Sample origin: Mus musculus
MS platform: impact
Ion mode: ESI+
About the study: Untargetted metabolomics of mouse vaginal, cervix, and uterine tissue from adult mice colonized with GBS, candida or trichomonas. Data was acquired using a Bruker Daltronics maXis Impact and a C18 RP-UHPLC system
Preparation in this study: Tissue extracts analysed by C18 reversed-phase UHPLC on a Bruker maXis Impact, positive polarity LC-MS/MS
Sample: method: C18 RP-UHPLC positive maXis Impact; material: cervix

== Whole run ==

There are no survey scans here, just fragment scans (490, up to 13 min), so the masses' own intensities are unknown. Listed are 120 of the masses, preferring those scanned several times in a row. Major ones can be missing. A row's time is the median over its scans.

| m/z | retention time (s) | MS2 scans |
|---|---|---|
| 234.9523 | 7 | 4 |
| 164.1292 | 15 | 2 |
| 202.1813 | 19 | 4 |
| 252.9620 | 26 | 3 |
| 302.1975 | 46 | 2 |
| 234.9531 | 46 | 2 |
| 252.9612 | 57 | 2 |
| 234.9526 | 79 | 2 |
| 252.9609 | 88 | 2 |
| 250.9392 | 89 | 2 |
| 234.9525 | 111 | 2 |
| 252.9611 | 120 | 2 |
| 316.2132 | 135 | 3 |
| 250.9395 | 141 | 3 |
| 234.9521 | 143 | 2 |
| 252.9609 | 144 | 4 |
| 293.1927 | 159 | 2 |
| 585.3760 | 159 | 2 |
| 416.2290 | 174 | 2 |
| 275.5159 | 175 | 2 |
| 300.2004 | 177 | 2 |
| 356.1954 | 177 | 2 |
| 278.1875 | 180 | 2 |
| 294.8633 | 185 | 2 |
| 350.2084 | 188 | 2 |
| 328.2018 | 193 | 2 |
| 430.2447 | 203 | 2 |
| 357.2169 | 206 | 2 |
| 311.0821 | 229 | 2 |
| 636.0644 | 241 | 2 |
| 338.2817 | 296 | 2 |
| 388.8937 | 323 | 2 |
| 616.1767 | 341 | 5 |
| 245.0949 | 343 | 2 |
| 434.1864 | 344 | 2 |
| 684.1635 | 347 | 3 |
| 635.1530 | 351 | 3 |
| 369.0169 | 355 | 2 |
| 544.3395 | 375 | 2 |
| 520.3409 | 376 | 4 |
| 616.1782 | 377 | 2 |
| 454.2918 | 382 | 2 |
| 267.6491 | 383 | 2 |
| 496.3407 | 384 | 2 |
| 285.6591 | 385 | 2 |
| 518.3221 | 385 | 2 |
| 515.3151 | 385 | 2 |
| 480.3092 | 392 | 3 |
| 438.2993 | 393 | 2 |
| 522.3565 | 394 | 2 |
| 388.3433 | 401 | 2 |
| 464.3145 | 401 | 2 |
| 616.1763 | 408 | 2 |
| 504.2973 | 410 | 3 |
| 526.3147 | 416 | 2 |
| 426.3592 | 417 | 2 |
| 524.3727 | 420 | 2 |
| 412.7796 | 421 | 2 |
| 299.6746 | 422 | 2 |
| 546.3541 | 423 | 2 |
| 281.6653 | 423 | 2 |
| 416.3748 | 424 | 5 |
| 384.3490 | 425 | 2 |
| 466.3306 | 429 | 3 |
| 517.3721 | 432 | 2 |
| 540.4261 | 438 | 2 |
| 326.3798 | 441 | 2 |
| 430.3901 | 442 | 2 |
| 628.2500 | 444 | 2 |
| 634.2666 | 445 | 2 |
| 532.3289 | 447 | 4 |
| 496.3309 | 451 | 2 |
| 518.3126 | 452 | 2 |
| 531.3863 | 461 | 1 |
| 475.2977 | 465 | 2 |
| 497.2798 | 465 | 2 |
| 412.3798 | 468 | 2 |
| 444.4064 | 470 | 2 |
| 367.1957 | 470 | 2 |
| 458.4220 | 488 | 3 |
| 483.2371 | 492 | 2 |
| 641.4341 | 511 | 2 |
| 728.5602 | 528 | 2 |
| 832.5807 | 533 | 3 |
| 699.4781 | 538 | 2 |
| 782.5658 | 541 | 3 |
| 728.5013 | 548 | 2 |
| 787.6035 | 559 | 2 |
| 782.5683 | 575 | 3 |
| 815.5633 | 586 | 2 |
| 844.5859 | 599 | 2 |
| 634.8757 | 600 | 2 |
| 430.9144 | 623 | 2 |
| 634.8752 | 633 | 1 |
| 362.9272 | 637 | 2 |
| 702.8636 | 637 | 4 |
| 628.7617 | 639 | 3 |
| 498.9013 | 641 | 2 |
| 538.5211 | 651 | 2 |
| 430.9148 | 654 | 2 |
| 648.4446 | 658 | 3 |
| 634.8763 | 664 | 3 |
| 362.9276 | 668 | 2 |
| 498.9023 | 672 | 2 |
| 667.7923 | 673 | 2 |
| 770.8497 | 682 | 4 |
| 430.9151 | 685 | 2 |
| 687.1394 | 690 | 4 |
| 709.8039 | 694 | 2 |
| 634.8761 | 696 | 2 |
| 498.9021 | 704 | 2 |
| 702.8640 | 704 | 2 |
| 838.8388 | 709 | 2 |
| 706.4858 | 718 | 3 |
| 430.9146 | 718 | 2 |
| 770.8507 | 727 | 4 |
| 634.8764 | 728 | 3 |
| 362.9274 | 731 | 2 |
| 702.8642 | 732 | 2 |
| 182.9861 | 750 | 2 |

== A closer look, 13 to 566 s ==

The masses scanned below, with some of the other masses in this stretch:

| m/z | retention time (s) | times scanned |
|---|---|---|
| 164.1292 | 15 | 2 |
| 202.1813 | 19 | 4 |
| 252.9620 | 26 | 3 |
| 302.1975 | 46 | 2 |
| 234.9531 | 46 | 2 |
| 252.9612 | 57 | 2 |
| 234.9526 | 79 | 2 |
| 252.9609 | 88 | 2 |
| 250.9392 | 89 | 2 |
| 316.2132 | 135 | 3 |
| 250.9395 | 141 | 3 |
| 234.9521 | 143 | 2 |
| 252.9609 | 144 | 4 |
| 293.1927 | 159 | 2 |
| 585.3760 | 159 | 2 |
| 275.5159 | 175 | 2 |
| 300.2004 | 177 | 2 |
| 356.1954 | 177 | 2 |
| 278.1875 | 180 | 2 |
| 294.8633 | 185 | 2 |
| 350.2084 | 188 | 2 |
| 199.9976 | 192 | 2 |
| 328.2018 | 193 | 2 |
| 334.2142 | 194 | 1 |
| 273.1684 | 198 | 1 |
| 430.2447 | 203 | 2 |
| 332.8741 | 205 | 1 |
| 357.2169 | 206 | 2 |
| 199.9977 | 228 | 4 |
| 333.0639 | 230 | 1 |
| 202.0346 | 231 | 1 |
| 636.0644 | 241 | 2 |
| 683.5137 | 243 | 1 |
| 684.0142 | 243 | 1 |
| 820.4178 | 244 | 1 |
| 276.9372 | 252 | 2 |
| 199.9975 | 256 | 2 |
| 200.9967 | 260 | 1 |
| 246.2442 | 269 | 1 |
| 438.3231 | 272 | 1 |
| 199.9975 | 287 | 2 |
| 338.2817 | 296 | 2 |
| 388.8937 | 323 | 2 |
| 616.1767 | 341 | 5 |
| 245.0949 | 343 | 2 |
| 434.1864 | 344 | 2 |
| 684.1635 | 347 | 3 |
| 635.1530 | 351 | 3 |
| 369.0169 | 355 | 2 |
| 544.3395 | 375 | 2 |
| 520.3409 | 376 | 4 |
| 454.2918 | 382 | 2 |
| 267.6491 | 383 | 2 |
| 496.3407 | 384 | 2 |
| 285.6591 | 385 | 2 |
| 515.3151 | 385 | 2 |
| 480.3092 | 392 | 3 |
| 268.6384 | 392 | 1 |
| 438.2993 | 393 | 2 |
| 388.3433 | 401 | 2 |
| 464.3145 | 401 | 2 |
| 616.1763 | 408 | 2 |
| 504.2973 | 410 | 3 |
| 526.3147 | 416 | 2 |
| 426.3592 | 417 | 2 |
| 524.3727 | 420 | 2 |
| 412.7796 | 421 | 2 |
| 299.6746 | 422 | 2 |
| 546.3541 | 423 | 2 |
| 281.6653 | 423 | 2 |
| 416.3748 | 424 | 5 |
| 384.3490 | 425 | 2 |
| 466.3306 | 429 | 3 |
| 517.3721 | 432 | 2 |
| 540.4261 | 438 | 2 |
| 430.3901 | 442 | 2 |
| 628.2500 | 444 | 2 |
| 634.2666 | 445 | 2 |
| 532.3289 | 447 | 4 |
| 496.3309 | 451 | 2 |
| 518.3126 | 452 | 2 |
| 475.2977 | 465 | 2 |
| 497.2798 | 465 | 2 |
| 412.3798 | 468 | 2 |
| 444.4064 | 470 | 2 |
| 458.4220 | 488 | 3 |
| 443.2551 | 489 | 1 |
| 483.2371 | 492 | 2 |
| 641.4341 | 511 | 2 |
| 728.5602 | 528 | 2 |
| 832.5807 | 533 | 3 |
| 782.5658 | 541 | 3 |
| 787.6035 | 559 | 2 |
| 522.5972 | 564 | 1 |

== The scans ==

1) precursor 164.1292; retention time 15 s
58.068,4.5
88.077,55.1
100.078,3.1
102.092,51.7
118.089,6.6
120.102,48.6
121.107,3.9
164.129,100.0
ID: [M]+ of C7H18NO3; best candidate, uncertain: tris(2-hydroxyethyl)-methylazanium, C[N+](CCO)(CCO)CCO. Confidence 0.70. Class: Organonitrogen compounds.
Structure candidates for C7H18NO3 [M]+, most likely first: tris(2-hydroxyethyl)-methylazanium, C[N+](CCO)(CCO)CCO 0.70; none of these 0.30
Annotated peaks: 88.077 C4H10NO+ loss of C3H8O2; 102.092 C5H12NO+ loss of C2H6O2; 120.102 C5H14NO2+ loss of C2H4O; 164.129 C7H18NO3+ precursor

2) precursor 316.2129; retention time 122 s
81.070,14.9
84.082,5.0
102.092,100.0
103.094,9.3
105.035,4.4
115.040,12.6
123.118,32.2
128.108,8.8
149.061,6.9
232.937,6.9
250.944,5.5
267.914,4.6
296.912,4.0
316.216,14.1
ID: C16H30NO5+; most likely C16H29NO5 as [M+H]+. No structure assigned. Confidence 0.89. Class: Fatty Acyls.
Structure candidates for C16H29NO5 [M+H]+, most likely first: COC(=O)CCC(=O)OCCN1C(C)(C)CC(O)CC1(C)C 0.11; CC1(C)CC(OC(=O)CCCC(=O)O)CC(C)(C)N1CCO (in silico) 0.03; COC(=O)CCC(=O)OC1CC(C)(C)N(CCO)C(C)(C)C1 (in silico) 0.03; none of these 0.83
Annotated peaks: 81.070 C6H9+; 84.082 C5H10N+; 102.092 C5H12NO+; 115.040 C5H7O3+; 123.118 C9H15+ loss of C7H15NO5; 128.108 C7H14NO+ loss of C9H16O4; 149.061 C9H9O2+; 316.216 C16H30NO5+ precursor

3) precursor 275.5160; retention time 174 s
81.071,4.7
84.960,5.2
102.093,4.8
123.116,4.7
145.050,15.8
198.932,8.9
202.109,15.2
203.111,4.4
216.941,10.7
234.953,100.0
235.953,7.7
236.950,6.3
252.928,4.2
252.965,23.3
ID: Likely inorganic or metal-containing ion. Confidence 0.80.

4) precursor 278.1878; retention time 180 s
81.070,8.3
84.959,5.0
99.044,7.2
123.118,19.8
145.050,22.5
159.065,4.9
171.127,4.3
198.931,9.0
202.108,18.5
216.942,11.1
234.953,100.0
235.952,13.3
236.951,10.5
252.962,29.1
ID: Small ions: 123.118 C9H15+, 81.070 C6H9+.

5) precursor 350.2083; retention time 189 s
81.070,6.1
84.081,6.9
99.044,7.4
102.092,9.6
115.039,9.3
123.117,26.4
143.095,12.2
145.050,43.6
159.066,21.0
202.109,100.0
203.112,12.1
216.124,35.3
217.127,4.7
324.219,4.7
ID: C18H28N3O4+; most likely C18H27N3O4 as [M+H]+. No structure assigned. A better scan would help confirm this. Confidence 0.74.
Structure candidates for C18H27N3O4 [M+H]+, most likely first: Leu-Ala-Phe, CC(C)CC(N)C(=O)NC(C)C(=O)NC(Cc1ccccc1)C(=O)O 0.06; Phe-Ala-Ile, CCC(C)C(NC(=O)C(C)NC(=O)C(N)Cc1ccccc1)C(=O)O 0.06; Phe-Ile-Ala, CCC(C)C(NC(=O)C(N)Cc1ccccc1)C(=O)NC(C)C(=O)O 0.04; Ala-Phe-Leu, CC(C)CC(NC(=O)C(Cc1ccccc1)NC(=O)C(C)N)C(=O)O 0.04; Phe-Leu-Ala, CC(C)CC(NC(=O)C(N)Cc1ccccc1)C(=O)NC(C)C(=O)O 0.04; none of these 0.76
Annotated peaks: 81.070 C6H9+; 84.081 C5H10N+; 99.044 C5H7O2+; 102.092 C5H12NO+; 115.039 C5H7O3+; 123.117 C9H15+; 145.050 C6H9O4+; 159.066 C7H11O4+ loss of C11H17N3; 202.109 C9H16NO4+ loss of C9H12N2; 216.124 C10H18NO4+ loss of C8H10N2

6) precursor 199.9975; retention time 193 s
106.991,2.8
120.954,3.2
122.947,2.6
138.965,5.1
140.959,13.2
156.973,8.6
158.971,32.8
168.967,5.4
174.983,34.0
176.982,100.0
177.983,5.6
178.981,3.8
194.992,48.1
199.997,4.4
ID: Likely inorganic or metal-containing ion. Confidence 0.80.

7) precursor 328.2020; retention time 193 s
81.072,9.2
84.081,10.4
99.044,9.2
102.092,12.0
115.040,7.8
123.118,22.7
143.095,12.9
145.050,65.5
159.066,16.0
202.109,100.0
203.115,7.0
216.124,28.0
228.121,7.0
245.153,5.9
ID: Small ions: 115.040 C5H7O3+, 102.092 C5H12NO+, 84.081 C5H10N+.

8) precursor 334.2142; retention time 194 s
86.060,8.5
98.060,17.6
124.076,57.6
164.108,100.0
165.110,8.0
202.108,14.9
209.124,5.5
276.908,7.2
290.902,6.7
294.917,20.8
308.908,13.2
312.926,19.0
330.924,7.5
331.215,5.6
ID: C18H28N3O3+; most likely C18H27N3O3 as [M+H]+. No structure assigned. A better scan would help confirm this. Confidence 0.83.
Annotated peaks: 86.060 C4H8NO+; 98.060 C5H8NO+; 124.076 C7H10NO+; 164.108 C10H14NO+ loss of C8H14N2O2

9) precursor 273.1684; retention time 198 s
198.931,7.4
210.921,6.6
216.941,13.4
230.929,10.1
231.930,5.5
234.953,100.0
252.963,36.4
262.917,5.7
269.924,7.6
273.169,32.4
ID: Likely inorganic or metal-containing ion. Confidence 0.80.

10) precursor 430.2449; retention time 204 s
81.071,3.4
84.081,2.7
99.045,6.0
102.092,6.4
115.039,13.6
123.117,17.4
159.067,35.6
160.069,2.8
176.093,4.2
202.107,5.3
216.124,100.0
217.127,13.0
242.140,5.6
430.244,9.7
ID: Likely COC(=O)CCC(=O)OCCN1C(C)(C)CC(OC(=O)CCC(=O)OC)CC1(C)C (C21H35NO8, [M+H]+). Confidence 0.78. Class: Carboxylic acids and derivatives.
Structure candidates for C21H35NO8 [M+H]+, most likely first: COC(=O)CCC(=O)OCCN1C(C)(C)CC(OC(=O)CCC(=O)OC)CC1(C)C 0.78; none of these 0.22
Annotated peaks: 99.045 C5H7O2+; 102.092 C5H12NO+; 115.039 C5H7O3+ from *C(=O)CCC(=O)OC; 123.117 C9H15+; 159.067 C7H11O4+ from *CCOC(=O)CCC(=O)OC; 176.093 C7H14NO4+; 216.124 C10H18NO4+; 242.140 C12H20NO4+ loss of C9H16O4; 430.244 C21H36NO8+ precursor

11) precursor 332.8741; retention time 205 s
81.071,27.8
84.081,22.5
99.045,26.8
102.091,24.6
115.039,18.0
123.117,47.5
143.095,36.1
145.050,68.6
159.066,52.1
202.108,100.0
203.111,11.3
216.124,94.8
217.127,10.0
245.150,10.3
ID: Small ions: 123.117 C9H15+, 115.039 C5H7O3+, 99.045 C5H7O2+, 84.081 C5H10N+, 81.071 C6H9+. Often a marker: 84.081 (lysine or pipecolate immonium); isomers are possible.

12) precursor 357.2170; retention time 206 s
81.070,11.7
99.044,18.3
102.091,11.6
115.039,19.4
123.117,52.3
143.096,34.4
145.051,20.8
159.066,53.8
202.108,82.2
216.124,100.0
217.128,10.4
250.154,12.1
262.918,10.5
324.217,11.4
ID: Likely magnesium adduct ion: MgC17H34N2O2Cl+. Confidence 0.51.

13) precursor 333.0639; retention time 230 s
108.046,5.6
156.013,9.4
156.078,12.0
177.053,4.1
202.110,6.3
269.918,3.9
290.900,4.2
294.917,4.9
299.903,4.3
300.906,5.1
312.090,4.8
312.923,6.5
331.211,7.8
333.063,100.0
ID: The ion is C12H14N4NaO4S+. A better scan would help confirm this.

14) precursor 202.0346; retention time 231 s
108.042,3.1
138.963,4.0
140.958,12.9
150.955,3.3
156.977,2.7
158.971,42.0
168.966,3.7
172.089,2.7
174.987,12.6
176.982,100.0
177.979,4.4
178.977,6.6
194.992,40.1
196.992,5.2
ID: Likely inorganic or metal-containing ion. Confidence 0.80.

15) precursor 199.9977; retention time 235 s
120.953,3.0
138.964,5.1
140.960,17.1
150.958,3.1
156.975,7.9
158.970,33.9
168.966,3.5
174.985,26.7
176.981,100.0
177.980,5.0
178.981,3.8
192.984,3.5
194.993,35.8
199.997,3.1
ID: Likely inorganic or metal-containing ion. Confidence 0.80.

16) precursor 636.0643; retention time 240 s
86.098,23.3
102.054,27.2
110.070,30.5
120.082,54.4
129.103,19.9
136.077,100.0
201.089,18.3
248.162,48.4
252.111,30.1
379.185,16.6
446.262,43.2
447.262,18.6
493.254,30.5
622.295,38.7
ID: Small ions: 136.077 C8H10NO+, 129.103 C6H13N2O+, 120.082 C8H10N+. Often a marker: 136.077 (tyrosine immonium), 120.082 (phenylalanine immonium); isomers are possible.

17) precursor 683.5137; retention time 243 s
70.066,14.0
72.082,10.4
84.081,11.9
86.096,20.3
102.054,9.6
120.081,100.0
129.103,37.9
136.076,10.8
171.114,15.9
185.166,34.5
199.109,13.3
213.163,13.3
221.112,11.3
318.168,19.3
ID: Small ions: 136.076 C8H10NO+, 129.103 C6H13N2O+, 120.081 C8H10N+, 84.081 C5H10N+, 72.082 C4H10N+, 70.066 C4H8N+. Often a marker: 120.081 (phenylalanine immonium); isomers are possible.

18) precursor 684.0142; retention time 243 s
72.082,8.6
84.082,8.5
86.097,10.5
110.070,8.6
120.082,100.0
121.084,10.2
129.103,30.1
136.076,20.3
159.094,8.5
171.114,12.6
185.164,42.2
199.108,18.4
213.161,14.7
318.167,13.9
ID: Small ions: 171.114 C8H15N2O2+, 136.076 C8H10NO+, 129.103 C6H13N2O+, 120.082 C8H10N+, 86.097 C5H12N+, 84.082 C5H10N+. Often a marker: 136.076 (tyrosine immonium), 120.082 (phenylalanine immonium); isomers are possible.

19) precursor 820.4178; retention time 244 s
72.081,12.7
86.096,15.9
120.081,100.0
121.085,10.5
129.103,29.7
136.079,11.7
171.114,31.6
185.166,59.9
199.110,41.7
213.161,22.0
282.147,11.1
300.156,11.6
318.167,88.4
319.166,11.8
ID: Small ions: 171.114 C8H15N2O2+, 129.103 C6H13N2O+, 120.081 C8H10N+, 72.081 C4H10N+. Often a marker: 120.081 (phenylalanine immonium); isomers are possible.

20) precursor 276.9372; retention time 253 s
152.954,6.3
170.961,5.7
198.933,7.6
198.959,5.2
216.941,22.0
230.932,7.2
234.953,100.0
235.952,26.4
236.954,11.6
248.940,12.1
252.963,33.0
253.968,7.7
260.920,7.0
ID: Likely inorganic or metal-containing ion. Confidence 0.80.

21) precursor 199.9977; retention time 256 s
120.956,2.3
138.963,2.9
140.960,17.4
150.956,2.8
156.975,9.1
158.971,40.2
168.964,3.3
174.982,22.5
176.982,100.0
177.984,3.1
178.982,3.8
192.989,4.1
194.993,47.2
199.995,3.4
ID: Likely inorganic or metal-containing ion. Confidence 0.80.

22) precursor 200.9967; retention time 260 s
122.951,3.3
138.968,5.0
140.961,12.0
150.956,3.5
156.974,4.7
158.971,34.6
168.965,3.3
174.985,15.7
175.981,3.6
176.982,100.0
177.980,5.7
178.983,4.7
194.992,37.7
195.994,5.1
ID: Likely inorganic or metal-containing ion. Confidence 0.80.

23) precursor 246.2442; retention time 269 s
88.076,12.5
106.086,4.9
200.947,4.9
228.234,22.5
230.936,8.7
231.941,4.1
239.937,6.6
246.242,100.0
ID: Mass differences fit H2O to 228.234. Small ions: 88.076 C4H10NO+.

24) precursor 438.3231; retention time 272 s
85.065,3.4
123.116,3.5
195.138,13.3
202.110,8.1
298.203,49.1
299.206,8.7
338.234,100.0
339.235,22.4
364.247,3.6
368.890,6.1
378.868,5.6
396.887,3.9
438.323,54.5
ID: Candidate ion formulas, none certain: C25H44NO5+, score 0.67. Under C25H44NO5+: fragment formulas: 338.234 C19H32NO4+, 298.203 C16H28NO4+, 195.138 C12H19O2+.

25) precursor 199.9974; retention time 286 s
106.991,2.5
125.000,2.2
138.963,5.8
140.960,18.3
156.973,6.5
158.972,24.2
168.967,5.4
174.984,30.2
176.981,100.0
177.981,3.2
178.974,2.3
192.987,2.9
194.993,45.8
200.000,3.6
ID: Likely inorganic or metal-containing ion. Confidence 0.80.

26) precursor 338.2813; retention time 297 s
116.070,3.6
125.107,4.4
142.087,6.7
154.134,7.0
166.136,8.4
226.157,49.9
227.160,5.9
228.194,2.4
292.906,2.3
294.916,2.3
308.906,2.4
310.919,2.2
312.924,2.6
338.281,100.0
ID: Small ions: 154.134 C8H16N3+, 142.087 C7H12NO2+, 125.107 C7H13N2+. Candidate ion formulas, none certain: C19H36N3O2+, score 0.28.

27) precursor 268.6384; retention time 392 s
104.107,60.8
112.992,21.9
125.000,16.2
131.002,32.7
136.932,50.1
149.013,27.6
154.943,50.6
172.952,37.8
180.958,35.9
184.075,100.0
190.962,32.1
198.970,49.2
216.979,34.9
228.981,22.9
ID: No confident match or formula.

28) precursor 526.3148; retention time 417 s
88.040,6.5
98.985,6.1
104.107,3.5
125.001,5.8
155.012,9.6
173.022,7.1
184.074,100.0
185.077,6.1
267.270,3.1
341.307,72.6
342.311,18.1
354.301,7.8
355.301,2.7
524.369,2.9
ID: Tentatively the lipid LPS 18:0 (C24H48NO9P, [M+H]+). Confidence 0.58.
Annotated peaks: 88.040 C3H6NO2+; 98.985 H4O4P+; 125.001 C2H6O4P+; 155.012 C3H8O5P+; 173.022 C3H10O6P+; 184.074 C5H15NO4P+; 341.307 C21H41O3+ loss of C3H8NO6P; 354.301 C21H40NO3+ loss of C3H9O6P

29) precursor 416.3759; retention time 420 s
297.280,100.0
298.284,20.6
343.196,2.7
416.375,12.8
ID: C24H50NO4+; most likely C24H50NO4 as [M]+. No structure assigned. A better scan would help confirm this. Confidence 0.74.
Annotated peaks: 297.280 C19H37O2+ loss of C5H13NO2; 416.375 C24H50NO4+ precursor

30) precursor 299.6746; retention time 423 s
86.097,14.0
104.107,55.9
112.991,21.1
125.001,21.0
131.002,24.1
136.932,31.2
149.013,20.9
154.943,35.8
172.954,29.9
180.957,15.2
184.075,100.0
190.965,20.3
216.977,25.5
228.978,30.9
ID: Small ions: 86.097 C5H12N+.

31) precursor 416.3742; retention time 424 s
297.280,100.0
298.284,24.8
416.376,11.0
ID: C24H50NO4+; most likely C24H50NO4 as [M]+. No structure assigned. Confidence 0.82.
Structure candidates for C24H50NO4 [M]+, most likely first: CCCCCCCCCCCCCCCCC(=O)OCC[N+](C)(CCO)CCO (in silico) 0.13; none of these 0.87
Annotated peaks: 297.280 C19H37O2+ loss of C5H13NO2; 416.376 C24H50NO4+ precursor

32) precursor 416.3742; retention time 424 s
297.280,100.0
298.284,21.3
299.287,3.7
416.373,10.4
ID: Tentative composition C24H50NO4+. Confidence 0.75.
Structure candidates for C24H50NO4 [M]+, most likely first: CCCCCCCCCCCCCCCCC(=O)OCC[N+](C)(CCO)CCO (in silico) 0.11; none of these 0.89
Annotated peaks: 297.280 C19H37O2+ loss of C5H13NO2; 416.373 C24H50NO4+ precursor

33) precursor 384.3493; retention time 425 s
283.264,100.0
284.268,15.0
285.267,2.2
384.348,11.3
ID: Tentative composition C23H46NO3+. Confidence 0.85.
Annotated peaks: 283.264 C18H35O2+ loss of C5H11NO; 384.348 C23H46NO3+ precursor

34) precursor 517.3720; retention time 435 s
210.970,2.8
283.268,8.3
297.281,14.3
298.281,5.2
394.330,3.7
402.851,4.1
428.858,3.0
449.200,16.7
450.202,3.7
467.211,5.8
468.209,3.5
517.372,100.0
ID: Tentative composition C26H54NaO8+. This ion alone may not settle the call.

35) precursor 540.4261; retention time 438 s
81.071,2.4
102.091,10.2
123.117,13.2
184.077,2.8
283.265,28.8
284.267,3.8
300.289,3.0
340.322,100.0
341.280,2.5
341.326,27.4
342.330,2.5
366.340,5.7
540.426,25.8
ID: C31H58NO6+; most likely C31H57NO6 as [M+H]+. No structure assigned. Confidence 0.81.
Structure candidates for C31H57NO6 [M+H]+, most likely first: CCCCCCCCCCCCCCCC(=O)OCCN1C(C)(C)CC(OC(=O)CCC(=O)O)CC1(C)C (in silico) 0.23; none of these 0.77
Annotated peaks: 102.091 C5H12NO+; 123.117 C9H15+; 283.265 C18H35O2+; 340.322 C21H42NO2+; 540.426 C31H58NO6+ precursor

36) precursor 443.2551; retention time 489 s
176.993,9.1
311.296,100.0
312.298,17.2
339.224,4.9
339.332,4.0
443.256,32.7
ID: Tentative composition C21H41NaO6P+. This ion alone may not settle the call. Confidence 0.63.
Annotated peaks: 176.993 C3H7NaO5P+; 311.296 C20H39O2+ loss of CH2NaO4P; 443.256 C21H41NaO6P+ precursor

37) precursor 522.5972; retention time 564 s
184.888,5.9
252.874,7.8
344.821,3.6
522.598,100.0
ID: Tentative composition C36H76N+.

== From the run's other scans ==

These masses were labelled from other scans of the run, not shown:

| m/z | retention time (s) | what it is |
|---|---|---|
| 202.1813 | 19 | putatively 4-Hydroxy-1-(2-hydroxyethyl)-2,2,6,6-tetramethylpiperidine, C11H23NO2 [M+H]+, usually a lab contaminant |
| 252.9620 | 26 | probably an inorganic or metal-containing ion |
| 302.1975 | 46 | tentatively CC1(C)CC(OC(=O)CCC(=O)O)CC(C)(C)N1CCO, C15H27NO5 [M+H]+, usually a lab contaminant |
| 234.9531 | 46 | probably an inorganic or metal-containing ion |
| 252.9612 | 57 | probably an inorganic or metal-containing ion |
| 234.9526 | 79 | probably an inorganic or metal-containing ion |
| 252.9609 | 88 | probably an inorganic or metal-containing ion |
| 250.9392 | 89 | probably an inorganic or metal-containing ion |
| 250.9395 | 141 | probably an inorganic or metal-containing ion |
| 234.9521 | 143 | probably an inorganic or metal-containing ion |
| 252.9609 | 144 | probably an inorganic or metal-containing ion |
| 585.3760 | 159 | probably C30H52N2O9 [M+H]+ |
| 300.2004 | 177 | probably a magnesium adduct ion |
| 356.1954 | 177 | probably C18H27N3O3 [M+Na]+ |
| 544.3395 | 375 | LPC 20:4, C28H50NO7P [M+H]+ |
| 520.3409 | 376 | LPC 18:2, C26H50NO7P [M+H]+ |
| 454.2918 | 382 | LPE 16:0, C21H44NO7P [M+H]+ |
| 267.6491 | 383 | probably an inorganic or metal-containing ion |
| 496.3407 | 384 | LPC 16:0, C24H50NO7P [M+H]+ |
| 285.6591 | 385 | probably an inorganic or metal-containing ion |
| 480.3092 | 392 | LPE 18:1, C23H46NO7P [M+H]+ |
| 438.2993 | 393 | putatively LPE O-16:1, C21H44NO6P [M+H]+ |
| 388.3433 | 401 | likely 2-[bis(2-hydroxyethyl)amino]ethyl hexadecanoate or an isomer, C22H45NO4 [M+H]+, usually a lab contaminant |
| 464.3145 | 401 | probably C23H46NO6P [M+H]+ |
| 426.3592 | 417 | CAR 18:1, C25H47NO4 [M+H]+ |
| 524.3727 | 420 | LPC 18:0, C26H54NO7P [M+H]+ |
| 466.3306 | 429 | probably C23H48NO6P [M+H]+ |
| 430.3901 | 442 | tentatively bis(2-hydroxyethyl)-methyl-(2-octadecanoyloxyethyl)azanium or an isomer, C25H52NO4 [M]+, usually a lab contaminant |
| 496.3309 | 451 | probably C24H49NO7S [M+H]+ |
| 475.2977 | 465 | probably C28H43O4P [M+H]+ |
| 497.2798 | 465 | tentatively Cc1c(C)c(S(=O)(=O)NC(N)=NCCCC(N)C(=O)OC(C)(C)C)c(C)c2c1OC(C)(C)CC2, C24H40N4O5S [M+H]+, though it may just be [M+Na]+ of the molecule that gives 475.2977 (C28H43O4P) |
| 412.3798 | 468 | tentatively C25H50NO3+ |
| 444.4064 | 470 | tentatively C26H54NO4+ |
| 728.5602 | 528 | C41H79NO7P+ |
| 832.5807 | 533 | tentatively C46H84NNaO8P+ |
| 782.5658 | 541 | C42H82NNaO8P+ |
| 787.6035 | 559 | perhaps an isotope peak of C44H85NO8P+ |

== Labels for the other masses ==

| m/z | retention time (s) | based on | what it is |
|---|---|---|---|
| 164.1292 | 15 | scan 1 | tentatively tris(2-hydroxyethyl)-methylazanium, C7H18NO3 [M]+, usually a lab contaminant |
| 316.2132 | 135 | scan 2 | probably C16H29NO5 [M+H]+ |
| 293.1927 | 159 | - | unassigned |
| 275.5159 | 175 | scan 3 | probably an inorganic or metal-containing ion |
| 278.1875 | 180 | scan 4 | unassigned |
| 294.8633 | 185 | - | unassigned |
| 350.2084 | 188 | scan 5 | probably C18H27N3O4 [M+H]+ |
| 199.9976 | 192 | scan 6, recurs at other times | probably an inorganic or metal-containing ion (perhaps background, or a peak's tail) |
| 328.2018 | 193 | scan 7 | unassigned |
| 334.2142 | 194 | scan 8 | probably C18H27N3O3 [M+H]+ |
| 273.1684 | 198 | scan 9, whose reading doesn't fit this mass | unassigned |
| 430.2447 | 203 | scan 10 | likely COC(=O)CCC(=O)OCCN1C(C)(C)CC(OC(=O)CCC(=O)OC)CC1(C)C, C21H35NO8 [M+H]+, usually a lab contaminant |
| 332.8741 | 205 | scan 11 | unassigned |
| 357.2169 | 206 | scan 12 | probably a magnesium adduct ion |
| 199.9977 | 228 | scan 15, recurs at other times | probably an inorganic or metal-containing ion (perhaps background, or a peak's tail) |
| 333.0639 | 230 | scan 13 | probably C12H14N4NaO4S+ |
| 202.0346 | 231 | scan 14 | probably an inorganic or metal-containing ion |
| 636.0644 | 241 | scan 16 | unassigned |
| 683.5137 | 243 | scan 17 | unassigned |
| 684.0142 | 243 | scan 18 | unassigned |
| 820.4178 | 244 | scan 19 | unassigned |
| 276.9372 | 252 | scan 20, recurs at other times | probably an inorganic or metal-containing ion (perhaps background, or a peak's tail) |
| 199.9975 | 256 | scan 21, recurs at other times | probably an inorganic or metal-containing ion (perhaps background, or a peak's tail) |
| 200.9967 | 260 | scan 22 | probably an inorganic or metal-containing ion |
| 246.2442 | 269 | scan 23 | unassigned |
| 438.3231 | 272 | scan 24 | unassigned |
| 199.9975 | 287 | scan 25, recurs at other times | probably an inorganic or metal-containing ion (perhaps background, or a peak's tail) |
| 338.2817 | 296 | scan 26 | unassigned |
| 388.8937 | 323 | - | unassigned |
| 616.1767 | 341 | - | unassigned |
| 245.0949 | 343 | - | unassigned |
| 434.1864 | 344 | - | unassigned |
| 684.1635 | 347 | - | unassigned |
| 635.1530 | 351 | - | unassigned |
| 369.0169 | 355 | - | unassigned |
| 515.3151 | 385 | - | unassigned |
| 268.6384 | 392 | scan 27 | unassigned |
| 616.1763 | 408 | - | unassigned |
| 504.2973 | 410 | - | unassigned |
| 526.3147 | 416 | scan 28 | tentatively LPS 18:0, C24H48NO9P [M+H]+ |
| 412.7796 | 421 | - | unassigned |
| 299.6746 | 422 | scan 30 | unassigned |
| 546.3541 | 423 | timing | probably [M+Na]+ of the molecule that gives 524.3727 (LPC 18:0) |
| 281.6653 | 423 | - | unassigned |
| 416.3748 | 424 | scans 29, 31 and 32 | probably C24H50NO4 [M]+ |
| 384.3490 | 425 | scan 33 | tentatively C23H46NO3+ |
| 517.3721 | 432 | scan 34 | tentatively C26H54NaO8+ |
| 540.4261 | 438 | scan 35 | probably C31H57NO6 [M+H]+ |
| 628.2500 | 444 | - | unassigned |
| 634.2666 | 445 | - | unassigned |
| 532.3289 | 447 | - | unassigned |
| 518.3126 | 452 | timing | probably [M+Na]+ of the molecule that gives 496.3309 (C24H49NO7S) |
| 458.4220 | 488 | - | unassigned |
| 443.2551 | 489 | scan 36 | tentatively C21H41NaO6P+ |
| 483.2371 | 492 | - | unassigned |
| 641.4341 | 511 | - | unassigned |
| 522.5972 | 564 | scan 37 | tentatively C36H76N+ |

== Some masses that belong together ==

- At 420 s, 2 masses probably come from one molecule, LPC 18:0 (C26H54NO7P): 524.3727 [M+H]+ and 546.3541 [M+Na]+.
- At 451 s, 2 masses probably come from one molecule, C24H49NO7S: 496.3309 [M+H]+ and 518.3126 [M+Na]+.